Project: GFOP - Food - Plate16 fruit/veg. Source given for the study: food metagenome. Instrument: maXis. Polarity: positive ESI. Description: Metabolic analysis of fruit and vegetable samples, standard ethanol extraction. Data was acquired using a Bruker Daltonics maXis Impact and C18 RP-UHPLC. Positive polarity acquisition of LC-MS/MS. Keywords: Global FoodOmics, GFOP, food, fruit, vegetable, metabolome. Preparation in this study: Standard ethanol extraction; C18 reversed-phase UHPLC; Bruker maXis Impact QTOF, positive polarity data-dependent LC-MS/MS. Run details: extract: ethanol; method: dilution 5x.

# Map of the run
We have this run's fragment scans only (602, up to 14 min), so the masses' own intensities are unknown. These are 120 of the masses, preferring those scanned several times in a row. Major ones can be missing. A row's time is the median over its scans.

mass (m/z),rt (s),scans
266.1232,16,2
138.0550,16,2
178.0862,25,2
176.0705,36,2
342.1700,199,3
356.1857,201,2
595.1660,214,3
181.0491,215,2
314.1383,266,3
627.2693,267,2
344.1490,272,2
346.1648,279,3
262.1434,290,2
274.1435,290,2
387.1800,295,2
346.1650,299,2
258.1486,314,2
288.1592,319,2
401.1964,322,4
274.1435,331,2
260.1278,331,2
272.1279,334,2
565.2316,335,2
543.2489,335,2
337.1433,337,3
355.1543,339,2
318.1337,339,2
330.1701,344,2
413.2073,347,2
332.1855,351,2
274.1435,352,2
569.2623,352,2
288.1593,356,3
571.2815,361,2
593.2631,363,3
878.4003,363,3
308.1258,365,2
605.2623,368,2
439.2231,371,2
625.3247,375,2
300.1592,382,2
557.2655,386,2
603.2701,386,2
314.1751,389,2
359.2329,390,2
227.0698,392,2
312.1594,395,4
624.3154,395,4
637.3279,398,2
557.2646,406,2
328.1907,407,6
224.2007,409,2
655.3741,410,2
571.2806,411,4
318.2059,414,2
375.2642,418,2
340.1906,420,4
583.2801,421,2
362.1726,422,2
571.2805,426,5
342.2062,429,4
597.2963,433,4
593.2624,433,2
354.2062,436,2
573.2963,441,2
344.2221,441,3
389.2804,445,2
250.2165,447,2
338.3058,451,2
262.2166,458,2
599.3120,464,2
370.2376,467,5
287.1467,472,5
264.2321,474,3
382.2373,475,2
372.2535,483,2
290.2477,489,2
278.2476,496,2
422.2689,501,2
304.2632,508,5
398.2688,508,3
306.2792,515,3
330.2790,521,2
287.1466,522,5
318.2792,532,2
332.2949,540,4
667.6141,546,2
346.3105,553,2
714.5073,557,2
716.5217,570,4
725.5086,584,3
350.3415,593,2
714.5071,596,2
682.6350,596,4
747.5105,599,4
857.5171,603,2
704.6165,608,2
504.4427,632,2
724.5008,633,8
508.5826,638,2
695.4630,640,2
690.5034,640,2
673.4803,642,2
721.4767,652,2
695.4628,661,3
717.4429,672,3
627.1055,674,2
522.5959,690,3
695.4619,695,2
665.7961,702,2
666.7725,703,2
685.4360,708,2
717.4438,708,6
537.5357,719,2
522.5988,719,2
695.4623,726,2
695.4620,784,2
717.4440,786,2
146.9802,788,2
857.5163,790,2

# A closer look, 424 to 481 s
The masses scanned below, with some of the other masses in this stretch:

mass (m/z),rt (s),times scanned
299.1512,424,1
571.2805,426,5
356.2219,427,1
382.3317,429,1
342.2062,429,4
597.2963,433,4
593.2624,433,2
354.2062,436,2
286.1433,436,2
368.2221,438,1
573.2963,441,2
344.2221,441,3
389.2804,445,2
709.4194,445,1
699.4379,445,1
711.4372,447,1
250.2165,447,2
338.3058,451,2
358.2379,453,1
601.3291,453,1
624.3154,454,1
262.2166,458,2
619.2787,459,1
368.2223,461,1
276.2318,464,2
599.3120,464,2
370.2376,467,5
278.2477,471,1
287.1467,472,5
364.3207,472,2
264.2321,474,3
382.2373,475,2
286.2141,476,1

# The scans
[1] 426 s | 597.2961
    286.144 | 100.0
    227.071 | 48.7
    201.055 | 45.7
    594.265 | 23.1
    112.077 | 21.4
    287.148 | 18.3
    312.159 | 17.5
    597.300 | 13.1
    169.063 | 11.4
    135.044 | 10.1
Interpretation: C36H41N2O6+; most likely C36H40N2O6 as [M+H]+. No structure assigned. Class: Benzodioxoles.
Possible structures for C36H40N2O6 [M+H]+ (probability):
- 10% O=C(C=CC1C(C=Cc2ccc3c(c2)OCO3)C(C=Cc2ccc3c(c2)OCO3)C1C(=O)N1CCCCC1)N1CCCCC1
- 8% O=C(C=CC1C(C=Cc2ccc3c(c2)OCO3)C(C=CC(=O)N2CCCCC2)C1c1ccc2c(c1)OCO2)N1CCCCC1 (in silico)
- 6% Pipercyclobutanamide B, O=C(C=CC1C(C=CC=Cc2ccc3c(c2)OCO3)C(C(=O)N2CCCCC2)C1c1ccc2c(c1)OCO2)N1CCCCC1
- 76% none of these
Fragment ions:
- m/z 597.300 C36H41N2O6+ precursor
- m/z 312.159 C19H22NO3+
- m/z 286.144 C17H20NO3+
- m/z 227.071 C14H11O3+
- m/z 201.055 C12H9O3+
- m/z 135.044 C8H7O2+

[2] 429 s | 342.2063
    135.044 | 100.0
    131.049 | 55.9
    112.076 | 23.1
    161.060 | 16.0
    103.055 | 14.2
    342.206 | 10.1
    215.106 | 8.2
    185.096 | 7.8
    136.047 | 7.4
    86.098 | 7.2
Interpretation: Composition C21H28NO3+; not identified further.
Fragment ions:
- m/z 342.206 C21H28NO3+ precursor
- m/z 215.106 C14H15O2+
- m/z 185.096 C13H13O+
- m/z 161.060 C10H9O2+
- m/z 135.044 C8H7O2+
- m/z 131.049 C9H7O+
- m/z 112.076 C6H10NO+
- m/z 103.055 C8H7+

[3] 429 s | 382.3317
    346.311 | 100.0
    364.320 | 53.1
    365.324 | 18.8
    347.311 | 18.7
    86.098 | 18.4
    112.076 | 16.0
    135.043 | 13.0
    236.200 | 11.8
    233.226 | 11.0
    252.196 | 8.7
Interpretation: Composition C23H44NO3+; not identified further.
Fragment ions:
- m/z 364.320 C23H42NO2+
- m/z 346.311 C23H40NO+
- m/z 252.196 C15H26NO2+
- m/z 236.200 C15H26NO+
- m/z 233.226 C17H29+
- m/z 135.043 C8H7O2+
- m/z 112.076 C6H10NO+

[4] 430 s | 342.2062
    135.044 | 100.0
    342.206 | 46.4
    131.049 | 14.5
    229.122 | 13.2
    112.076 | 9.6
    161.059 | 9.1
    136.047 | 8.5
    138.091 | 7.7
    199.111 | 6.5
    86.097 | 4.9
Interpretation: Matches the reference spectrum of Pipernonaline. Formula C21H27NO3, ion [M+H]+, structure O=C(C=CCCCCC=Cc1ccc2c(c1)OCO2)N1CCCCC1.
Fragment ions:
- m/z 342.206 C21H28NO3+ precursor
- m/z 229.122 C15H17O2+ from *C=CCCCCC=Cc1ccc2c(c1)OCO2
- m/z 199.111 C14H15O+
- m/z 161.059 C10H9O2+ from *CC=Cc1ccc2c(c1)OCO2
- m/z 138.091 C8H12NO+ from *C=CC(=O)N1CCCCC1
- m/z 135.044 C8H7O2+
- m/z 131.049 C9H7O+
- m/z 112.076 C6H10NO+ from *C(=O)N1CCCCC1
- m/z 86.097 C5H12N+ from *N1CCCCC1

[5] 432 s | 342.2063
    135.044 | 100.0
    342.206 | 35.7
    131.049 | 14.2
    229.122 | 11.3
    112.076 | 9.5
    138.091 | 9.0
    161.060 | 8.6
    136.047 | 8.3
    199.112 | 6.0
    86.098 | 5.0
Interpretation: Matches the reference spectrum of Pipernonaline. Formula C21H27NO3, ion [M+H]+, structure C(C=CC(=O)N1CCCCC1)CCCC=Cc1ccc2c(c1)OCO2.
Fragment ions:
- m/z 342.206 C21H28NO3+ precursor
- m/z 229.122 C15H17O2+ from *C=CCCCCC=Cc1ccc2c(c1)OCO2
- m/z 199.112 C14H15O+
- m/z 161.060 C10H9O2+ from *CC=Cc1ccc2c(c1)OCO2
- m/z 138.091 C8H12NO+ from *C=CC(=O)N1CCCCC1
- m/z 135.044 C8H7O2+
- m/z 131.049 C9H7O+
- m/z 112.076 C6H10NO+ from *C(=O)N1CCCCC1

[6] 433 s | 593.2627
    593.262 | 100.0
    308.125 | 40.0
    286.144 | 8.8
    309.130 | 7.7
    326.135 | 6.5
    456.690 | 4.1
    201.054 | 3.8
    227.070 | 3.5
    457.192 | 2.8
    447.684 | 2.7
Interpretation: Composition C34H38N2NaO6+; not identified further.
Fragment ions:
- m/z 593.262 C34H38N2NaO6+ precursor
- m/z 457.192 C31H25N2O2+
- m/z 326.135 C17H21NNaO4+
- m/z 308.125 C17H19NNaO3+
- m/z 286.144 C17H20NO3+
- m/z 227.070 C14H11O3+
- m/z 201.054 C12H9O3+

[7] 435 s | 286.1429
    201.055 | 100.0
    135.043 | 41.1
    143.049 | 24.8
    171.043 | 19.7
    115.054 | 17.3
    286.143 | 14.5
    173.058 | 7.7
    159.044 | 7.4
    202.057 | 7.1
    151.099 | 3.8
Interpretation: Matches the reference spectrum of Piperine. Formula C17H19NO3, ion [M+H]+, structure O=C(C=CC=Cc1ccc2c(c1)OCO2)N1CCCCC1.
Fragment ions:
- m/z 286.143 C17H20NO3+ precursor
- m/z 201.055 C12H9O3+ from *C(=O)C=CC=Cc1ccc2c(c1)OCO2
- m/z 171.043 C11H7O2+
- m/z 159.044 C10H7O2+
- m/z 143.049 C10H7O+
- m/z 135.043 C8H7O2+
- m/z 115.054 C9H7+

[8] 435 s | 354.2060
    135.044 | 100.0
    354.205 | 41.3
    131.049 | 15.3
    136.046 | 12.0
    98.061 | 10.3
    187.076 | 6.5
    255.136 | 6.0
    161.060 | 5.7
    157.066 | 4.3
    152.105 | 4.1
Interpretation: Composition C22H28NO3+; not identified further. Class: Benzodioxoles.
Fragment ions:
- m/z 354.205 C22H28NO3+ precursor
- m/z 187.076 C12H11O2+
- m/z 161.060 C10H9O2+
- m/z 135.044 C8H7O2+
- m/z 131.049 C9H7O+

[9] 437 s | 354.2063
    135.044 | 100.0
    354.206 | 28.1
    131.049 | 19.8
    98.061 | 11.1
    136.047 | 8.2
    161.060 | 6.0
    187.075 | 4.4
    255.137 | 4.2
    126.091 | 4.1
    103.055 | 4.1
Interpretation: Composition C22H28NO3+; not identified further.
Fragment ions:
- m/z 354.206 C22H28NO3+ precursor
- m/z 255.137 C17H19O2+
- m/z 187.075 C12H11O2+
- m/z 161.060 C10H9O2+
- m/z 135.044 C8H7O2+
- m/z 131.049 C9H7O+
- m/z 126.091 C7H12NO+
- m/z 103.055 C8H7+
- m/z 98.061 C5H8NO+

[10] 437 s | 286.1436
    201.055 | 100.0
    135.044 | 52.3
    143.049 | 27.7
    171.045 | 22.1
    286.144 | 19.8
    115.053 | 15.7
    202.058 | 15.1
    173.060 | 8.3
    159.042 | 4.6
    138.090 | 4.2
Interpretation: Level 2: Piperine | C17H19NO3 | [M+H]+ | O=C(C=CC=Cc1ccc2c(c1)OCO2)N1CCCCC1.
Fragment ions:
- m/z 286.144 C17H20NO3+ precursor
- m/z 201.055 C12H9O3+ from *C(=O)C=CC=Cc1ccc2c(c1)OCO2
- m/z 173.060 C11H9O2+ from *C=CC=Cc1ccc2c(c1)OCO2
- m/z 171.045 C11H7O2+
- m/z 143.049 C10H7O+
- m/z 135.044 C8H7O2+
- m/z 115.053 C9H7+

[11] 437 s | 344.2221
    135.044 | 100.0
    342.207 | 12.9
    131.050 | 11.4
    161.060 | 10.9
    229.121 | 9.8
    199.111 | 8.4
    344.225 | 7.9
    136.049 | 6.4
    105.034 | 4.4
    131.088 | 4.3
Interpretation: Composition C21H30NO3+; not identified further. Class: Benzodioxoles.
Fragment ions:
- m/z 344.225 C21H30NO3+ precursor
- m/z 199.111 C14H15O+
- m/z 161.060 C10H9O2+
- m/z 135.044 C8H7O2+
- m/z 105.034 C7H5O+

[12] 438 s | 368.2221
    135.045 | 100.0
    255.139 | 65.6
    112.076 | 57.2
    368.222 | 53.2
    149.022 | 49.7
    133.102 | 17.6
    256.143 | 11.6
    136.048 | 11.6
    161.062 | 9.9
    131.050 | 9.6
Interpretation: Composition C23H30NO3+; not identified further.
Fragment ions:
- m/z 368.222 C23H30NO3+ precursor
- m/z 149.022 C8H5O3+
- m/z 135.045 C8H7O2+
- m/z 133.102 C10H13+
- m/z 131.050 C9H7O+
- m/z 112.076 C6H10NO+

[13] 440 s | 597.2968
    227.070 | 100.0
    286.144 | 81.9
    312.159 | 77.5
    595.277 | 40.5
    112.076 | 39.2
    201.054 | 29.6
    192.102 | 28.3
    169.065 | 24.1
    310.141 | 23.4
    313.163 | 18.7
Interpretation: C36H41N2O6+; most likely C36H40N2O6 as [M+H]+. No structure assigned.
Possible structures for C36H40N2O6 [M+H]+ (probability):
- 7% O=C(C1C=CC(C=Cc2ccc3c(c2)OCO3)C(C=Cc2ccc3c(c2)OCO3)C1C(=O)N1CCCCC1)N1CCCCC1
- 5% Pipercyclobutanamide B, O=C(C=CC1C(C=CC=Cc2ccc3c(c2)OCO3)C(C(=O)N2CCCCC2)C1c1ccc2c(c1)OCO2)N1CCCCC1
- 4% O=C(C=CC1C(C=Cc2ccc3c(c2)OCO3)C(C=Cc2ccc3c(c2)OCO3)C1C(=O)N1CCCCC1)N1CCCCC1
- 4% O=C(C=CC1C(C=Cc2ccc3c(c2)OCO3)C(C=CC(=O)N2CCCCC2)C1c1ccc2c(c1)OCO2)N1CCCCC1 (in silico)
- 80% none of these
Fragment ions:
- m/z 312.159 C19H22NO3+
- m/z 310.141 C16H22O6+•
- m/z 286.144 C17H20NO3+
- m/z 227.070 C14H11O3+
- m/z 201.054 C12H9O3+
- m/z 192.102 C11H14NO2+
- m/z 169.065 C12H9O+
- m/z 112.076 C6H10NO+

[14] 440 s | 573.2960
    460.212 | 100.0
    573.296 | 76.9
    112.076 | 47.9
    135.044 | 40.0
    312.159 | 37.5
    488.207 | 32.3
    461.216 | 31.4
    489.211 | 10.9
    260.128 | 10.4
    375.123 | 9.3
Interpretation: C34H41N2O6+; most likely C34H40N2O6 as [M+H]+. No structure assigned.
Possible structures for C34H40N2O6 [M+H]+ (probability):
- 27% O=C(C1C=CC(c2ccc3c(c2)OCO3)C(C(=O)N2CCCCC2)C1CCc1ccc2c(c1)OCO2)N1CCCCC1
- 6% O=C(C=CC1C(CCc2ccc3c(c2)OCO3)C(C(=O)N2CCCCC2)C1c1ccc2c(c1)OCO2)N1CCCCC1
- 5% O=C(C1C=CC(c2ccc3c(c2)OCO3)C(CCc2ccc3c(c2)OCO3)C1C(=O)N1CCCCC1)N1CCCCC1 (in silico)
- 62% none of these
Fragment ions:
- m/z 573.296 C34H41N2O6+ precursor
- m/z 488.207 C29H30NO6+
- m/z 460.212 C28H30NO5+
- m/z 375.123 C23H19O5+
- m/z 312.159 C19H22NO3+
- m/z 260.128 C15H18NO3+
- m/z 135.044 C8H7O2+
- m/z 112.076 C6H10NO+

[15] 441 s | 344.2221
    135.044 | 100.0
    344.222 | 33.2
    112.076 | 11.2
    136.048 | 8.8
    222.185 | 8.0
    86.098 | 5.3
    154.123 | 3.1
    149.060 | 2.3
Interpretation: [M+H]+ of Piperolein B (C21H29NO3); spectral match. O=C(CCCCCCC=Cc1ccc2c(c1)OCO2)N1CCCCC1 A positional isomer or stereoisomer could give the same spectrum.
Fragment ions:
- m/z 344.222 C21H30NO3+ precursor
- m/z 222.185 C14H24NO+ from *C=CCCCCCCC(=O)N1CCCCC1
- m/z 154.123 C9H16NO+ from *CCCC(=O)N1CCCCC1
- m/z 135.044 C8H7O2+
- m/z 112.076 C6H10NO+ from *C(=O)N1CCCCC1

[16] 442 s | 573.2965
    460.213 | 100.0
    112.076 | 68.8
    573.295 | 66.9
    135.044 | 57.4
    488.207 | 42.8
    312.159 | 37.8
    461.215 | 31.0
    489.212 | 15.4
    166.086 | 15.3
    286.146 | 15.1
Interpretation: C34H41N2O6+; most likely C34H40N2O6 as [M+H]+. No structure assigned. Class: Benzodioxoles.
Possible structures for C34H40N2O6 [M+H]+ (probability):
- 27% O=C(C1C=CC(c2ccc3c(c2)OCO3)C(C(=O)N2CCCCC2)C1CCc1ccc2c(c1)OCO2)N1CCCCC1
- 6% O=C(C=CC1C(CCc2ccc3c(c2)OCO3)C(C(=O)N2CCCCC2)C1c1ccc2c(c1)OCO2)N1CCCCC1
- 5% O=C(C1C=CC(c2ccc3c(c2)OCO3)C(CCc2ccc3c(c2)OCO3)C1C(=O)N1CCCCC1)N1CCCCC1 (in silico)
- 62% none of these
Fragment ions:
- m/z 573.295 C34H41N2O6+ precursor
- m/z 488.207 C29H30NO6+
- m/z 460.213 C28H30NO5+
- m/z 312.159 C19H22NO3+
- m/z 286.146 C20H18N2+•
- m/z 166.086 C9H12NO2+
- m/z 135.044 C8H7O2+
- m/z 112.076 C6H10NO+

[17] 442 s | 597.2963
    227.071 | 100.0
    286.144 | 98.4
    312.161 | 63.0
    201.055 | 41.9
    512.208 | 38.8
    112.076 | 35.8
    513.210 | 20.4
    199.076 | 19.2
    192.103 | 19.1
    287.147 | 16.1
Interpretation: C36H41N2O6+; most likely C36H40N2O6 as [M+H]+. No structure assigned. Class: Benzodioxoles.
Possible structures for C36H40N2O6 [M+H]+ (probability):
- 7% O=C(C1C=CC(C=Cc2ccc3c(c2)OCO3)C(C=Cc2ccc3c(c2)OCO3)C1C(=O)N1CCCCC1)N1CCCCC1
- 5% Pipercyclobutanamide B, O=C(C=CC1C(C=CC=Cc2ccc3c(c2)OCO3)C(C(=O)N2CCCCC2)C1c1ccc2c(c1)OCO2)N1CCCCC1
- 4% O=C(C=CC1C(C=Cc2ccc3c(c2)OCO3)C(C=Cc2ccc3c(c2)OCO3)C1C(=O)N1CCCCC1)N1CCCCC1
- 4% O=C(C=CC1C(C=Cc2ccc3c(c2)OCO3)C(C=CC(=O)N2CCCCC2)C1c1ccc2c(c1)OCO2)N1CCCCC1 (in silico)
- 80% none of these
Fragment ions:
- m/z 512.208 C31H30NO6+
- m/z 312.161 C19H22NO3+
- m/z 286.144 C17H20NO3+
- m/z 227.071 C14H11O3+
- m/z 201.055 C12H9O3+
- m/z 199.076 C13H11O2+
- m/z 192.103 C11H14NO2+
- m/z 112.076 C6H10NO+

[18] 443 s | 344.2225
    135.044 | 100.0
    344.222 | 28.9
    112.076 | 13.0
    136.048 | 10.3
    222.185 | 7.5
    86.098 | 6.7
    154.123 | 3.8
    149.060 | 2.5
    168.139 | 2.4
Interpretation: C21H29NO3, seen as [M+H]+. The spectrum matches Piperolein B, O=C(CCCCCCC=Cc1ccc2c(c1)OCO2)N1CCCCC1 (MSI level 2).
Fragment ions:
- m/z 344.222 C21H30NO3+ precursor
- m/z 222.185 C14H24NO+ from *C=CCCCCCCC(=O)N1CCCCC1
- m/z 154.123 C9H16NO+ from *CCCC(=O)N1CCCCC1
- m/z 135.044 C8H7O2+
- m/z 112.076 C6H10NO+ from *C(=O)N1CCCCC1

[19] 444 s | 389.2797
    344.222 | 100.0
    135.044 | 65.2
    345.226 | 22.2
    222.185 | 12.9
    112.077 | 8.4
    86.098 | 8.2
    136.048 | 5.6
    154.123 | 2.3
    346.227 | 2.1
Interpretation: C23H37N2O3+; most likely C23H33NO3 as [M+NH4]+. No structure assigned.
Possible structures for C23H33NO3 [M+NH4]+ (probability):
- 21% 11-(1,3-benzodioxol-5-yl)-1-piperidin-1-ylundec-10-en-1-one, O=C(CCCCCCCCC=Cc1ccc2c(c1)OCO2)N1CCCCC1 (in silico)
- 79% none of these
Fragment ions:
- m/z 344.222 C21H30NO3+
- m/z 222.185 C14H24NO+
- m/z 135.044 C8H7O2+
- m/z 112.077 C6H10NO+

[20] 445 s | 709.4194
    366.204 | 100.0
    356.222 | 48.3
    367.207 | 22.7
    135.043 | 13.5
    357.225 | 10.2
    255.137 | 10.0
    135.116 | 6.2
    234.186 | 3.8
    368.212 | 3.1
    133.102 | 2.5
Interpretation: Elutes with scan 15, and the two masses fit one molecule, C21H29NO3, as [M+H]+ there and [2M+Na]+ here. Likely Piperolein B, O=C(CCCCCCC=Cc1ccc2c(c1)OCO2)N1CCCCC1 (C21H29NO3, [2M+Na]+). Class: Benzodioxoles. This ion alone may not settle the call.
Fragment ions:
- m/z 366.204 C21H29NNaO3+
- m/z 356.222 C22H30NO3+
- m/z 255.137 C17H19O2+
- m/z 135.116 C10H15+
- m/z 135.043 C8H7O2+

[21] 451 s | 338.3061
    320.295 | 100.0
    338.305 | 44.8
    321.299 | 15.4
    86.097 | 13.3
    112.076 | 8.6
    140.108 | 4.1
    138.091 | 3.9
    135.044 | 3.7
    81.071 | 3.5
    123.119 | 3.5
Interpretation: Neutral losses: H2O to 320.295. Ranked ion formulas (unconfirmed): C21H40NO2+, score 0.91. If right, neutral C21H39NO2, [M+H]+. If C21H40NO2+: assigned ions: 320.295 C21H38NO+, 112.076 C6H10NO+. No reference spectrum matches.

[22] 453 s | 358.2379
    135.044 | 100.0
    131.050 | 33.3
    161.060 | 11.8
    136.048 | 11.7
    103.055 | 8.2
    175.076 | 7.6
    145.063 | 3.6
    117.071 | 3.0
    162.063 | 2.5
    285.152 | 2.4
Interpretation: Composition C22H32NO3+; not identified further. Class: Benzodioxoles.
Fragment ions:
- m/z 175.076 C11H11O2+
- m/z 161.060 C10H9O2+
- m/z 135.044 C8H7O2+
- m/z 131.050 C9H7O+

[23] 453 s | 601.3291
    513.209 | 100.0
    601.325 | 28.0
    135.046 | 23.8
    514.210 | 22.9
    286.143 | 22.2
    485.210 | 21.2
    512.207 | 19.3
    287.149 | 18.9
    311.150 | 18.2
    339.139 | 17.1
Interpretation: No confident formula. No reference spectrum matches.

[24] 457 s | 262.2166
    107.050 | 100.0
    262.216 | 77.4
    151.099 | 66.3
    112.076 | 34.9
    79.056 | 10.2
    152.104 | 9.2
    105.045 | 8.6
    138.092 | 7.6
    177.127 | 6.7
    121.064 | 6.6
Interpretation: A weak lead: FA 12:3 amide of piperidine, C17H27NO, [M+H]+.
Fragment ions:
- m/z 262.216 C17H28NO+ precursor
- m/z 177.127 C12H17O+
- m/z 151.099 C9H13NO+•
- m/z 138.092 C8H12NO+
- m/z 121.064 C8H9O+
- m/z 112.076 C6H10NO+
- m/z 107.050 C7H7O+

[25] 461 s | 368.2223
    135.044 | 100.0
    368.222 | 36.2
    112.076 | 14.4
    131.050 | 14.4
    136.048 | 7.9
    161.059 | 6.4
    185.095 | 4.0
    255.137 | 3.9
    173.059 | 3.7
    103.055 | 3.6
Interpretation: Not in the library, but it fragments like Pipernonaline (O=C(C=CCCCCC=Cc1ccc2c(c1)OCO2)N1CCCCC1) offset by +26.0157 = +C2H2. 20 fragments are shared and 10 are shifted. So [M+H]+ of C23H29NO3. The link is tentative.
Fragment ions:
- m/z 368.222 C23H30NO3+ precursor
- m/z 255.137 C17H19O2+
- m/z 173.059 C11H9O2+
- m/z 161.059 C10H9O2+
- m/z 135.044 C8H7O2+
- m/z 131.050 C9H7O+
- m/z 112.076 C6H10NO+
- m/z 103.055 C8H7+

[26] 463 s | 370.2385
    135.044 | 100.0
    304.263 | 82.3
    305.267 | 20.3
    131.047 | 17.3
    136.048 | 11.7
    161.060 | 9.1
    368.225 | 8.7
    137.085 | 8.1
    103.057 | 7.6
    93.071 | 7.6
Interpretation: Ion formula probably C23H32NO3+. Much of the strong signal is not assigned to this ion.

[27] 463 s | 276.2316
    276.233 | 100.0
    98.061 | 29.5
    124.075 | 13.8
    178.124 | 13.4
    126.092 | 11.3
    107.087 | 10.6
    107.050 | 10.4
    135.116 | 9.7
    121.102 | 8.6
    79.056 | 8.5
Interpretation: Fragments with one fitting formula: 126.092 C7H12NO+. No confident formula. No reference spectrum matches.

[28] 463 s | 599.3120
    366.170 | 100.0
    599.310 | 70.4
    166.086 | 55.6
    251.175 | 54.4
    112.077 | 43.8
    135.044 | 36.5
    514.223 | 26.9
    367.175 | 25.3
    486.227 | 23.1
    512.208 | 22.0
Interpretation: C36H43N2O6+; most likely C36H42N2O6 as [M+H]+. No structure assigned.
Possible structures for C36H42N2O6 [M+H]+ (probability):
- 11% O=C(C1C(C=Cc2ccc3c(c2)OCO3)C(CCC=Cc2ccc3c(c2)OCO3)C1C(=O)N1CCCCC1)N1CCCCC1 (in silico)
- 4% O=C(C1C=CC(c2ccc3c(c2)OCO3)C(CCC=Cc2ccc3c(c2)OCO3)C1C(=O)N1CCCCC1)N1CCCCC1 (in silico)
- 85% none of these
Fragment ions:
- m/z 599.310 C36H43N2O6+ precursor
- m/z 514.223 C31H32NO6+
- m/z 512.208 C31H30NO6+
- m/z 486.227 C30H32NO5+
- m/z 366.170 C22H24NO4+
- m/z 251.175 C14H23N2O2+
- m/z 166.086 C9H12NO2+
- m/z 135.044 C8H7O2+

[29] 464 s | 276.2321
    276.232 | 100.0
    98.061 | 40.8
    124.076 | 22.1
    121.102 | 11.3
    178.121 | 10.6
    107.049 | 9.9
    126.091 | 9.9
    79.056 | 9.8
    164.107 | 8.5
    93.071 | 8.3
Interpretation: A weak lead: FA 14:3 amide of pyrrolidine, C18H29NO, [M+H]+.
Fragment ions:
- m/z 276.232 C18H30NO+ precursor
- m/z 164.107 C10H14NO+
- m/z 126.091 C7H12NO+
- m/z 124.076 C7H10NO+
- m/z 121.102 C9H13+
- m/z 107.049 C7H7O+
- m/z 98.061 C5H8NO+
- m/z 93.071 C7H9+

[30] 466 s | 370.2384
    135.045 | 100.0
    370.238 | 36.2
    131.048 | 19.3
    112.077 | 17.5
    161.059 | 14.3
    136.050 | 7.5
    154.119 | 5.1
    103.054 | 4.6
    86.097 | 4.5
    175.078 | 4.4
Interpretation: Composition C23H32NO3+; not identified further. A better scan would help confirm this.
Fragment ions:
- m/z 370.238 C23H32NO3+ precursor
- m/z 161.059 C10H9O2+
- m/z 135.045 C8H7O2+
- m/z 131.048 C9H7O+
- m/z 103.054 C8H7+
- m/z 86.097 C5H12N+

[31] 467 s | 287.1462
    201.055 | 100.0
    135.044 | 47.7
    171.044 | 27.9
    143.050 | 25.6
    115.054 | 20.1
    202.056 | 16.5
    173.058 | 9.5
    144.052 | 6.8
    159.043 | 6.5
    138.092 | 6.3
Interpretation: Fragments with one fitting formula: 138.092 C8H12NO+, 115.054 C9H7+. No confident formula. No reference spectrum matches.

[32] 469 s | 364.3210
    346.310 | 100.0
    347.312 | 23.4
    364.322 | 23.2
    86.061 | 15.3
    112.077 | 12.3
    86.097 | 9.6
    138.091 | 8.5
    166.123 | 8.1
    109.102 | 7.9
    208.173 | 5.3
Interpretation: A weak lead: FA 18:2;O amide of piperidine, C23H41NO2, [M+H]+.
Fragment ions:
- m/z 364.322 C23H42NO2+ precursor
- m/z 346.310 C23H40NO+
- m/z 166.123 C10H16NO+
- m/z 138.091 C8H12NO+
- m/z 109.102 C8H13+
- m/z 86.097 C5H12N+
- m/z 86.061 C4H8NO+

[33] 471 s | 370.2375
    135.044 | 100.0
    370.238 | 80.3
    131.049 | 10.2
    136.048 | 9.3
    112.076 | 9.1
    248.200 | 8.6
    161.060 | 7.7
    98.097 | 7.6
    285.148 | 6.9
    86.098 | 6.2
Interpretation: Composition C23H32NO3+; not identified further. Class: Benzodioxoles.
Fragment ions:
- m/z 370.238 C23H32NO3+ precursor
- m/z 285.148 C18H21O3+
- m/z 248.200 C16H26NO+
- m/z 161.060 C10H9O2+
- m/z 135.044 C8H7O2+
- m/z 131.049 C9H7O+
- m/z 112.076 C6H10NO+
- m/z 98.097 C6H12N+

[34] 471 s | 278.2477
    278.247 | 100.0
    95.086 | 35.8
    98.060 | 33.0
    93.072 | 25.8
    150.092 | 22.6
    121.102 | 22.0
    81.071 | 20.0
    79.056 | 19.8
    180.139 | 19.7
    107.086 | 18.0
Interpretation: Ion formula probably C18H32NO+.
Fragment ions:
- m/z 278.247 C18H32NO+ precursor
- m/z 180.139 C11H18NO+
- m/z 150.092 C9H12NO+
- m/z 107.086 C8H11+
- m/z 98.060 C5H8NO+
- m/z 95.086 C7H11+

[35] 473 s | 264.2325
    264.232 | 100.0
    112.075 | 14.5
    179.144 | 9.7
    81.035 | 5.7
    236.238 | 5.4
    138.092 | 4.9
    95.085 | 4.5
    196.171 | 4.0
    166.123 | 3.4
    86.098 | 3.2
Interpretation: A weak lead: FA 12:2 amide of piperidine, C17H29NO, [M+H]+.
Fragment ions:
- m/z 264.232 C17H30NO+ precursor
- m/z 236.238 C16H30N+
- m/z 179.144 C12H19O+
- m/z 166.123 C10H16NO+
- m/z 138.092 C8H12NO+
- m/z 112.075 C6H10NO+
- m/z 95.085 C7H11+

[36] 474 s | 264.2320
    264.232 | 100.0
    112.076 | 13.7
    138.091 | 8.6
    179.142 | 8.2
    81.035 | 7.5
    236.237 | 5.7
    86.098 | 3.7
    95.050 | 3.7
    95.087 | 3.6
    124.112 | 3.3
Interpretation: A weak lead: FA 12:2 amide of piperidine, C17H29NO, [M+H]+.
Fragment ions:
- m/z 264.232 C17H30NO+ precursor
- m/z 236.237 C16H30N+
- m/z 179.142 C12H19O+
- m/z 138.091 C8H12NO+
- m/z 124.112 C8H14N+
- m/z 112.076 C6H10NO+
- m/z 95.050 C6H7O+

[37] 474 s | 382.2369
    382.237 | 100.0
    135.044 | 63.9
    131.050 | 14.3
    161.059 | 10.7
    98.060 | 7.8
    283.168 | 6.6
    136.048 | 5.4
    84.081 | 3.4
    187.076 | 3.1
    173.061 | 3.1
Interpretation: Tentatively O=C(C=CC=CCCCCCCC=Cc1ccc2c(c1)OCO2)N1CCCC1 or a related isomer (C24H31NO3, [M+H]+).
Fragment ions:
- m/z 382.237 C24H32NO3+ precursor
- m/z 283.168 C19H23O2+
- m/z 187.076 C12H11O2+
- m/z 161.059 C10H9O2+
- m/z 135.044 C8H7O2+
- m/z 131.050 C9H7O+
- m/z 98.060 C5H8NO+
- m/z 84.081 C5H10N+

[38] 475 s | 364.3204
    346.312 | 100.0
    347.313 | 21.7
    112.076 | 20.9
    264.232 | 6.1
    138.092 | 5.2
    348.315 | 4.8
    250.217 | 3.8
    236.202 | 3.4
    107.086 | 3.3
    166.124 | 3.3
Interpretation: A weak lead: FA 18:2;O amide of piperidine, C23H41NO2, [M+H]+.
Fragment ions:
- m/z 346.312 C23H40NO+
- m/z 264.232 C17H30NO+
- m/z 138.092 C8H12NO+
- m/z 112.076 C6H10NO+

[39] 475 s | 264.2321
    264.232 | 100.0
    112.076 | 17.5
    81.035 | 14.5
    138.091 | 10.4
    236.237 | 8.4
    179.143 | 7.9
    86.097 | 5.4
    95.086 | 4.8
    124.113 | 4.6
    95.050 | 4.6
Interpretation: Neutral losses: CO to 236.237. Fragments with one fitting formula: 112.076 C6H10NO+. No confident formula. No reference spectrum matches.

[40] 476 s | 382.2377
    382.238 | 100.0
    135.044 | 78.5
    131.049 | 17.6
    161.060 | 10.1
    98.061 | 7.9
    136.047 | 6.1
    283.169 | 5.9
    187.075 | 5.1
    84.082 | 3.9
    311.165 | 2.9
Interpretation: Composition C24H32NO3+; not identified further.
Fragment ions:
- m/z 382.238 C24H32NO3+ precursor
- m/z 283.169 C19H23O2+
- m/z 187.075 C12H11O2+
- m/z 161.060 C10H9O2+
- m/z 135.044 C8H7O2+
- m/z 131.049 C9H7O+

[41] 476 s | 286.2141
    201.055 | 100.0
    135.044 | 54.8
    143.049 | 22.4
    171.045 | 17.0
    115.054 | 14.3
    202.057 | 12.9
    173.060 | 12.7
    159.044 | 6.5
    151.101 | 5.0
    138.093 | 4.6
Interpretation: Comes out with scan 35, and the two masses fit one molecule, C17H29NO, as [M+H]+ there and [M+Na]+ here. So this ion is probably C17H29NNaO+.

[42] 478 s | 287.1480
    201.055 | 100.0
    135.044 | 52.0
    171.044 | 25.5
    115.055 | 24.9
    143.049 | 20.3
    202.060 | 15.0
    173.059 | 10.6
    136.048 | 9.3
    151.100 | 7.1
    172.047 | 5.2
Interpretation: Ion formula probably C17H20NO3+. The selected precursor is its M+1 isotope peak.

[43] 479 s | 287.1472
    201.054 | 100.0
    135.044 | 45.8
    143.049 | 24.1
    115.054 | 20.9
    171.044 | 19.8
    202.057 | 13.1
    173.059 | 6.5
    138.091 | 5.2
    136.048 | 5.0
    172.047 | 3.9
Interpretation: Composition C17H20NO3+; not identified further. The selected precursor is its M+1 isotope peak.

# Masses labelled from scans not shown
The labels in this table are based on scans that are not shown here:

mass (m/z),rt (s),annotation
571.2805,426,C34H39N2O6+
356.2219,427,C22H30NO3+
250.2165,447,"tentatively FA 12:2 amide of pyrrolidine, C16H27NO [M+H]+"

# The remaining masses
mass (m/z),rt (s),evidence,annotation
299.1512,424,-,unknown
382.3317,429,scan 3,C23H44NO3+
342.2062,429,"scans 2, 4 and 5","putatively Pipernonaline, C21H27NO3 [M+H]+"
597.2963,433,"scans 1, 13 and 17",probably C36H40N2O6 [M+H]+
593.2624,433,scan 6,C34H38N2NaO6+
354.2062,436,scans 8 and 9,C22H28NO3+
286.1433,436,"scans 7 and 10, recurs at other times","putatively Piperine, C17H19NO3 [M+H]+ (perhaps background, or a peak's tail)"
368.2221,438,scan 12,C23H30NO3+
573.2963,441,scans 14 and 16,probably C34H40N2O6 [M+H]+
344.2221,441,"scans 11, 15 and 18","putatively Piperolein B, C21H29NO3 [M+H]+"
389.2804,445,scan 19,probably C23H33NO3 [M+NH4]+
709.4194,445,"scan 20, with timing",probably [2M+Na]+ of the molecule that gives 344.2221 (putatively Piperolein B)
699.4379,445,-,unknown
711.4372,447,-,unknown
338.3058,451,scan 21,unknown
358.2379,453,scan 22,C22H32NO3+
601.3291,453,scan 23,unknown
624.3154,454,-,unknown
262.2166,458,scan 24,"tentatively FA 12:3 amide of piperidine, C17H27NO [M+H]+"
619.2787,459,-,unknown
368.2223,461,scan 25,probably C23H29NO3 [M+H]+
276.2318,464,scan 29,"tentatively FA 14:3 amide of pyrrolidine, C18H29NO [M+H]+"
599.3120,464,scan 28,probably C36H42N2O6 [M+H]+
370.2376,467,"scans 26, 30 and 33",tentatively C23H32NO3+ (the spectrum may be mixed)
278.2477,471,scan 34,tentatively C18H32NO+
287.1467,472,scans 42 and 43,perhaps an isotope peak of C17H20NO3+
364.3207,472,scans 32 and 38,"tentatively FA 18:2;O amide of piperidine, C23H41NO2 [M+H]+"
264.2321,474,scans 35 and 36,"tentatively FA 12:2 amide of piperidine, C17H29NO [M+H]+"
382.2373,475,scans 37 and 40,"tentatively O=C(C=CC=CCCCCCCC=Cc1ccc2c(c1)OCO2)N1CCCC1 or an isomer, C24H31NO3 [M+H]+"
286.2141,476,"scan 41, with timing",probably [M+Na]+ of the molecule that gives 264.2321 (tentatively FA 12:2 amide of piperidine)

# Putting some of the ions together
- At 441 s, 2 masses probably come from one molecule, putatively Piperolein B (C21H29NO3): 344.2221 [M+H]+ and 709.4194 [2M+Na]+.
- At 474 s, 2 masses probably come from one molecule, tentatively FA 12:2 amide of piperidine (C17H29NO): 264.2321 [M+H]+ and 286.2141 [M+Na]+.